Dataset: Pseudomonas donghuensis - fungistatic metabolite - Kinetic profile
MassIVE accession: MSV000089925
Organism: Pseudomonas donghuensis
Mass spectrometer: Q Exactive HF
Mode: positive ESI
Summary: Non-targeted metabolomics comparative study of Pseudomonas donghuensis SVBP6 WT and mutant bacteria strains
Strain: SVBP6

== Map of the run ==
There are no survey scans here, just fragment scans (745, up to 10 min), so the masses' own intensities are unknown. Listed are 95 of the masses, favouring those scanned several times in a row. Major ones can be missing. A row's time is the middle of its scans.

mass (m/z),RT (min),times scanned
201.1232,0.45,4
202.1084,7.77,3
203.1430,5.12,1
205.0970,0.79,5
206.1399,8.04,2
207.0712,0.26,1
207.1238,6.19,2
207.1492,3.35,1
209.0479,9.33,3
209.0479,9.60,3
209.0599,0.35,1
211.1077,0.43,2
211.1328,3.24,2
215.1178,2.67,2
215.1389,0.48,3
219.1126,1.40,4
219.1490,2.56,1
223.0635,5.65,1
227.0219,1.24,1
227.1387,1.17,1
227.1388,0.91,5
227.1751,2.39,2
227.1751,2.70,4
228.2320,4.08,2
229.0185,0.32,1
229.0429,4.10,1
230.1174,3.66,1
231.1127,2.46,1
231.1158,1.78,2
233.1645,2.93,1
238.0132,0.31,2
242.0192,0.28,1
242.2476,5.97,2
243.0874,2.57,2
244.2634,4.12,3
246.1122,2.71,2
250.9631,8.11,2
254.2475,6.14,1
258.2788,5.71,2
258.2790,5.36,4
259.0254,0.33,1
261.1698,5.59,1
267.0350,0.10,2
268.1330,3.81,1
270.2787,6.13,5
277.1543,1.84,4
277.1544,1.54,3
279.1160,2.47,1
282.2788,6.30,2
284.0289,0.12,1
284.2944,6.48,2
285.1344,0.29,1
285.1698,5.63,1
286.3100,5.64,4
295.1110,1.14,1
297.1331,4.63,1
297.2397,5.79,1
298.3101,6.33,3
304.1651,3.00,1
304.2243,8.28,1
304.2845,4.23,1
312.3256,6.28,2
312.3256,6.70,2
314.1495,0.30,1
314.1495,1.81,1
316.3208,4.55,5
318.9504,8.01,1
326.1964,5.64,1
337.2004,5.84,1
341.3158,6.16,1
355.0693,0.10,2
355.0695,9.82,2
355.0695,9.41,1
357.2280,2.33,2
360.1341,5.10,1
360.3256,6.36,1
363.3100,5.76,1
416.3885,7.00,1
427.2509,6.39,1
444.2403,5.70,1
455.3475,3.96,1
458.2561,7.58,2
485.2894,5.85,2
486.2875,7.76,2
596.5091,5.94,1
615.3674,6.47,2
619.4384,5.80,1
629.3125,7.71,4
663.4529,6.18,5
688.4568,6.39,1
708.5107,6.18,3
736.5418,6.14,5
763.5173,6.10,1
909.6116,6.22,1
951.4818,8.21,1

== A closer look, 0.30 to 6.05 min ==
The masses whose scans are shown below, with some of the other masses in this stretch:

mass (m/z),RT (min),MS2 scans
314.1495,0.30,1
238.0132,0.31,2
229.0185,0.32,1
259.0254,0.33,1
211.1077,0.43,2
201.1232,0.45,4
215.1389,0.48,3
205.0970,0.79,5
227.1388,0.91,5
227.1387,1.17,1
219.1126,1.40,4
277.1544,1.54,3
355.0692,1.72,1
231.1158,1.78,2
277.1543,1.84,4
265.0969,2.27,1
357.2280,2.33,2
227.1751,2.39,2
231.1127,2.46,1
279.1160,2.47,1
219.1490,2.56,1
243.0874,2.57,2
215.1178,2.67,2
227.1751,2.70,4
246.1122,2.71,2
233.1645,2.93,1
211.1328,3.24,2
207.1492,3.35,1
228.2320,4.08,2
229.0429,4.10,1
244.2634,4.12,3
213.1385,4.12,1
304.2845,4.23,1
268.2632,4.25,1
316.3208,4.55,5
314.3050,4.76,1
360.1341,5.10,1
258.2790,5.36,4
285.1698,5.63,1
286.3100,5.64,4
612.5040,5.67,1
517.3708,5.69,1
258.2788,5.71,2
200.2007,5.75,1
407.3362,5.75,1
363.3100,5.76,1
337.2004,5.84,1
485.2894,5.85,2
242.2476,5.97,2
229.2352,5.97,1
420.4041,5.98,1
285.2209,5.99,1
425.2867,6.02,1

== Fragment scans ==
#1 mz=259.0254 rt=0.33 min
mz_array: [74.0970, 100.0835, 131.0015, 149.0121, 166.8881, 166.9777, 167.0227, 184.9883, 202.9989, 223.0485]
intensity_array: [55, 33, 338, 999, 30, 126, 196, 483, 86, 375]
Reads as metal adduct ion. Confidence 0.63.

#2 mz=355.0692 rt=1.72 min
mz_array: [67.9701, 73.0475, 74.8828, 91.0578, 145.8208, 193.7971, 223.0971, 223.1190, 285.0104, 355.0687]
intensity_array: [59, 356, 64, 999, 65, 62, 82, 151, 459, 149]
Reads as siloxane background ion. Confidence 0.95.

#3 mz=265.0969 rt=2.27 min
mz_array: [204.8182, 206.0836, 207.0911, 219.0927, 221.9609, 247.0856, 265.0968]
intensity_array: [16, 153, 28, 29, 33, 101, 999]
Likely Perlolyrine, OCc1ccc(-c2nccc3c2[nH]c2ccccc23)o1 (C16H12N2O2, [M+H]+). Confidence 0.71.
Peak formulas, by exact mass: 265.0968 C16H13N2O2+ precursor | 219.0927 C15H11N2+ | 207.0911 C14H11N2+ | 206.0836 C14H10N2+•
Chance of each structure for C16H12N2O2 [M+H]+: 0.71 Perlolyrine, OCc1ccc(-c2nccc3c2[nH]c2ccccc23)o1 | 0.29 not listed

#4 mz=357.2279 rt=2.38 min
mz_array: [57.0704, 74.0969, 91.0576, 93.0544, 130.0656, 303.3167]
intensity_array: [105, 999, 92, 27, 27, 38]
Fragments with one fitting formula: 74.0969 C4H12N+, 57.0704 C4H9+. No confident formula. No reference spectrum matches.

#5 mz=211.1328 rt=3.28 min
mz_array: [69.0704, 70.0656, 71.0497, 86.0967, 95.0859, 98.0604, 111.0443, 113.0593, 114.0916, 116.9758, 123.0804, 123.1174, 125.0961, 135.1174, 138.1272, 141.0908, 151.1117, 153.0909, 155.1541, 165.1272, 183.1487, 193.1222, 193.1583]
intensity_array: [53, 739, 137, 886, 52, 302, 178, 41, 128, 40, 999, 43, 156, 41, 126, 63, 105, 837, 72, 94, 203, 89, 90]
Losses from the precursor: C2H4O2 to 151.1117. Fragments with one fitting formula: 165.1272 C11H17O+, 151.1117 C10H15O+, 141.0908 C8H13O2+, 125.0961 C8H13O+, 123.0804 C8H11O+, 111.0443 C6H7O2+, 95.0859 C7H11+, 86.0967 C5H12N+. No confident formula. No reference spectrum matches.

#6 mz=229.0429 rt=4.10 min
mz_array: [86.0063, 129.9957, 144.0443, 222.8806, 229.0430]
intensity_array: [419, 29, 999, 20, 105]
Likely Indothiazinone, O=C(c1nccs1)c1c[nH]c2ccccc12 (C12H8N2OS, [M+H]+). Confidence 0.80.
Peak formulas, by exact mass: 229.0430 C12H9N2OS+ precursor | 144.0443 C9H6NO+ | 86.0063 C3H4NS+
Chance of each structure for C12H8N2OS [M+H]+: 0.80 Indothiazinone, O=C(c1nccs1)c1c[nH]c2ccccc12 | 0.20 not listed

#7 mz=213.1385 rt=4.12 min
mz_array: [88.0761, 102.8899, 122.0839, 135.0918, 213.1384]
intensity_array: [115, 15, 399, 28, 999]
Likely formula C14H16N2 ([M+H]+, ion C14H17N2+). Confidence 0.90.
Peak formulas, by exact mass: 213.1384 C14H17N2+ precursor | 135.0918 C8H11N2+ | 122.0839 C7H10N2+•

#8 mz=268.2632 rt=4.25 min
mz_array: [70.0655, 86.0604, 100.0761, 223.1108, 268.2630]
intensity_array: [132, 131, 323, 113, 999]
Likely formula C17H33NO ([M+H]+, ion C17H34NO+). Confidence 0.71.
Peak formulas, by exact mass: 268.2630 C17H34NO+ precursor | 100.0761 C5H10NO+ | 86.0604 C4H8NO+ | 70.0655 C4H8N+

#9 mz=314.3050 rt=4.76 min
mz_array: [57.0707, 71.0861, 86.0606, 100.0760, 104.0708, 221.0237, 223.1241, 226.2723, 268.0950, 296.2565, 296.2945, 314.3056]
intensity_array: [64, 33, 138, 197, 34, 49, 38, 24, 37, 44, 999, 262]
Likely formula C19H39NO2 ([M+H]+, ion C19H40NO2+). Confidence 0.88.
Peak formulas, by exact mass: 314.3056 C19H40NO2+ precursor | 296.2945 C19H38NO+ | 100.0760 C5H10NO+ | 86.0606 C4H8NO+ | 57.0707 C4H9+

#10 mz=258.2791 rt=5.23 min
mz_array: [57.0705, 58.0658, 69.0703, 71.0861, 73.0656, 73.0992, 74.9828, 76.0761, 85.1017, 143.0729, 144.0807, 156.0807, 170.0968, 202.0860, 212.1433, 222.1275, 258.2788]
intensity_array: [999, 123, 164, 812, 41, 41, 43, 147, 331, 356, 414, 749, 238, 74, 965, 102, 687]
Composition C16H36NO+; not identified further. This scan alone may not settle the call.

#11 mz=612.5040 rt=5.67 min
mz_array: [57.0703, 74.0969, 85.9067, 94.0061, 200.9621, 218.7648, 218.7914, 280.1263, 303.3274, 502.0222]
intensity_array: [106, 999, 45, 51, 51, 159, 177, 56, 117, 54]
Fragments with one fitting formula: 74.0969 C4H12N+, 57.0703 C4H9+. No confident formula. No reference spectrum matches.

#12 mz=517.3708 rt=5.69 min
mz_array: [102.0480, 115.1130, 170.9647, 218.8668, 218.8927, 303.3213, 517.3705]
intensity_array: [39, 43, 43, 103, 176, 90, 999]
Composition C26H54NaO8+; not identified further. Another ion of the same compound would help confirm this.

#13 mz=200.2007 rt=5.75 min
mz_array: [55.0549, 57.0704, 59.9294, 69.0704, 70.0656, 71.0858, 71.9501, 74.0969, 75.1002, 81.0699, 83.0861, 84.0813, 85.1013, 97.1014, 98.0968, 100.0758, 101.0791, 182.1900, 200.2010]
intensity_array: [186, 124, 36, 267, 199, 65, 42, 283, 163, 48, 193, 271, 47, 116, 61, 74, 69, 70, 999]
Likely formula C12H25NO ([M+H]+, ion C12H26NO+). Confidence 0.87.
Peak formulas, by exact mass: 200.2010 C12H26NO+ precursor | 182.1900 C12H24N+ | 100.0758 C5H10NO+ | 98.0968 C6H12N+ | 97.1014 C7H13+ | 85.1013 C6H13+ | 84.0813 C5H10N+ | 83.0861 C6H11+ | 81.0699 C6H9+ | 74.0969 C4H12N+ | 71.0858 C5H11+ | 70.0656 C4H8N+ | 69.0704 C5H9+ | 57.0704 C4H9+ | 55.0549 C4H7+

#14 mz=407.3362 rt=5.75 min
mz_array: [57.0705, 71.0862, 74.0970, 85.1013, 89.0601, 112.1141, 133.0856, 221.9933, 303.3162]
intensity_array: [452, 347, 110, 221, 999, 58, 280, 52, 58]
[M+H]+ of C22H46O6; probably Laureth-5, CCCCCCCCCCCCOCCOCCOCCOCCOCCO or a near isomer. Confidence 0.88.
Peak formulas, by exact mass: 85.1013 C6H13+ | 71.0862 C5H11+ | 57.0705 C4H9+

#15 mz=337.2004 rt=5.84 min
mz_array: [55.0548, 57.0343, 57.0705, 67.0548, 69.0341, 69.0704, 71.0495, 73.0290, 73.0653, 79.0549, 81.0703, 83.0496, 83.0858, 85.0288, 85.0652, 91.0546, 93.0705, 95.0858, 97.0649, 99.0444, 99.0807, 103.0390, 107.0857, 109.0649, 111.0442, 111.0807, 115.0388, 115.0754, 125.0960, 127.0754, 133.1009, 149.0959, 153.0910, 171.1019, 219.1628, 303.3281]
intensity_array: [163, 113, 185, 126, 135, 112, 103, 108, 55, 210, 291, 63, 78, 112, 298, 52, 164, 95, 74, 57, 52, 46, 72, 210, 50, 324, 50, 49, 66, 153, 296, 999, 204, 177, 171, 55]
Likely formula C19H28O5 ([M+H]+, ion C19H29O5+). Confidence 0.93.
Peak formulas, by exact mass: 171.1019 C9H15O3+ | 153.0910 C9H13O2+ | 149.0959 C10H13O+ | 133.1009 C10H13+ | 127.0754 C7H11O2+ | 125.0960 C8H13O+ | 115.0754 C6H11O2+ | 115.0388 C5H7O3+ | 111.0807 C7H11O+ | 111.0442 C6H7O2+ | 109.0649 C7H9O+ | 107.0857 C8H11+ | 103.0390 C4H7O3+ | 99.0807 C6H11O+ | 99.0444 C5H7O2+ | 97.0649 C6H9O+ | 95.0858 C7H11+ | 93.0705 C7H9+ | 91.0546 C7H7+ | 85.0652 C5H9O+ | 85.0288 C4H5O2+ | 83.0858 C6H11+ | 83.0496 C5H7O+ | 81.0703 C6H9+ | 79.0549 C6H7+ | 73.0653 C4H9O+ | 73.0290 C3H5O2+ | 71.0495 C4H7O+ | 69.0704 C5H9+ | 69.0341 C4H5O+ | 67.0548 C5H7+ | 57.0705 C4H9+ | 57.0343 C3H5O+ | 55.0548 C4H7+

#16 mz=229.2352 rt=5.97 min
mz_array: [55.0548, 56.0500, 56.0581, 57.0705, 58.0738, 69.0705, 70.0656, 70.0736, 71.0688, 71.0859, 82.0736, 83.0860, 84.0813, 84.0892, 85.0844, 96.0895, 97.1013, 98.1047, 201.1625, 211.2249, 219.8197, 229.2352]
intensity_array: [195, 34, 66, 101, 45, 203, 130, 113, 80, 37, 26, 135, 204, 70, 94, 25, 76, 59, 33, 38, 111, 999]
Likely formula C14H29NO ([M+H]+, ion C14H30NO+). What was isolated is the M+1 isotope of that ion. Confidence 0.80.

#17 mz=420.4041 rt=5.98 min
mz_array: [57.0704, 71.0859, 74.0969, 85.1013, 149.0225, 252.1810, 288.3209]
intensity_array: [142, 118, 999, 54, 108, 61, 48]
Fragments with one fitting formula: 85.1013 C6H13+, 74.0969 C4H12N+, 71.0859 C5H11+. No confident formula. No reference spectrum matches.

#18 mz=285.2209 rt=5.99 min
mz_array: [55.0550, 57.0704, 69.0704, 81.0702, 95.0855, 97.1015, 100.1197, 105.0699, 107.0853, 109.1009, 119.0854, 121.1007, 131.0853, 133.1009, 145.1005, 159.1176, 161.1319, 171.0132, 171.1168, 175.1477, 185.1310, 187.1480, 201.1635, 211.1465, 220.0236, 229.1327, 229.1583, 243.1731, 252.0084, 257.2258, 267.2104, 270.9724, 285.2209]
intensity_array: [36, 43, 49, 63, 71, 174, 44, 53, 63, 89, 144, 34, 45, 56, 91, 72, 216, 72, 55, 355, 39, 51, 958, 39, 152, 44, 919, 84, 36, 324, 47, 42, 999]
Composition C20H29O+; not identified further. Confidence 1.00.
Peak formulas, by exact mass: 285.2209 C20H29O+ precursor | 267.2104 C20H27+ | 257.2258 C19H29+ | 229.1583 C16H21O+ | 201.1635 C15H21+ | 187.1480 C14H19+ | 175.1477 C13H19+ | 171.1168 C13H15+ | 161.1319 C12H17+ | 159.1176 C12H15+ | 145.1005 C11H13+ | 133.1009 C10H13+ | 131.0853 C10H11+ | 119.0854 C9H11+ | 109.1009 C8H13+ | 107.0853 C8H11+ | 105.0699 C8H9+ | 97.1015 C7H13+ | 95.0855 C7H11+ | 81.0702 C6H9+ | 69.0704 C5H9+ | 57.0704 C4H9+

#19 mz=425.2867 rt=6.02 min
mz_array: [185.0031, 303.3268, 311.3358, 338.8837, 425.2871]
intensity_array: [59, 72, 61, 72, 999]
Composition C22H42NaO6+; not identified further. Another ion of the same compound would help confirm this.

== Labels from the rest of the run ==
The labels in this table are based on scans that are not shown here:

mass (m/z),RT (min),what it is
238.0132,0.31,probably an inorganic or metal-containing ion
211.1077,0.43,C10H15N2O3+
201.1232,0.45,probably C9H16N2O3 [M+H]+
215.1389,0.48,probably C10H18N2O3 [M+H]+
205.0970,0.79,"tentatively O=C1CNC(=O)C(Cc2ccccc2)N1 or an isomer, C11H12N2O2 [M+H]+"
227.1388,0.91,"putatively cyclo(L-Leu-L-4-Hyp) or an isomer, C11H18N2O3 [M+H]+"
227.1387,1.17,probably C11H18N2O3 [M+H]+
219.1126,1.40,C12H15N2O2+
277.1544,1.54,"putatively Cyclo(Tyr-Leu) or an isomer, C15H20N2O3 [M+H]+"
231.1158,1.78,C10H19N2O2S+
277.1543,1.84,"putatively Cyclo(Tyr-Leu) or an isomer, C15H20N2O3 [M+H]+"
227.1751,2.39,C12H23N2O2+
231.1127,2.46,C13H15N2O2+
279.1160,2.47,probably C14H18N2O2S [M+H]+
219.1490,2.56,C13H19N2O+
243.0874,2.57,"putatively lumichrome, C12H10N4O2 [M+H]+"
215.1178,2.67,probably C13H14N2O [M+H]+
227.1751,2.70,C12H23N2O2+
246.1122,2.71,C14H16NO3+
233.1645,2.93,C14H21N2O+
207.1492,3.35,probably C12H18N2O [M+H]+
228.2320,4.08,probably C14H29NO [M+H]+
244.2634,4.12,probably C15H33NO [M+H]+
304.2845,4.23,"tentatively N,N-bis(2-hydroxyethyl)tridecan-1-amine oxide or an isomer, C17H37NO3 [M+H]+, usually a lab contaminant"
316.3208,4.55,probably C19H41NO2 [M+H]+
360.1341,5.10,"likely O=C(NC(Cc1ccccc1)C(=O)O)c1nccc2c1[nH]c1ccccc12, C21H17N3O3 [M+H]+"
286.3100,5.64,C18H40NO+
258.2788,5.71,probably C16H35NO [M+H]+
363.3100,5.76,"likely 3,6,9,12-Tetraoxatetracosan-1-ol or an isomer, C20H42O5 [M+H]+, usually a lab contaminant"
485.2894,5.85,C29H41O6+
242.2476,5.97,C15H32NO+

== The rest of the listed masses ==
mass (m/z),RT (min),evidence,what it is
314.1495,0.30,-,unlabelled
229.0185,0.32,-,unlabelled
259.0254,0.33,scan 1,probably a metal adduct ion
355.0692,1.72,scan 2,probably a siloxane background ion
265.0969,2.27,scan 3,"likely Perlolyrine, C16H12N2O2 [M+H]+"
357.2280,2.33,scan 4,unlabelled
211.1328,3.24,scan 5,unlabelled
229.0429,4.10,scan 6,"likely Indothiazinone, C12H8N2OS [M+H]+"
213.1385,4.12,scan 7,probably C14H16N2 [M+H]+
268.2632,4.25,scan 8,probably C17H33NO [M+H]+
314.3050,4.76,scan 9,probably C19H39NO2 [M+H]+
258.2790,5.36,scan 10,probably C16H36NO+
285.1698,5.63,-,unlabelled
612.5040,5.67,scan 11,unlabelled
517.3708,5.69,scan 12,probably C26H54NaO8+
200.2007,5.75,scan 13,probably C12H25NO [M+H]+
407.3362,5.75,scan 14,"likely Laureth-5 or an isomer, C22H46O6 [M+H]+, usually a lab contaminant"
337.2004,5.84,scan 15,probably C19H28O5 [M+H]+
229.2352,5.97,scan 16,perhaps an isotope peak of C14H30NO+
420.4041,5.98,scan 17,unlabelled
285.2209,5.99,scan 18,C20H29O+
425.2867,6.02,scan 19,probably C22H42NaO6+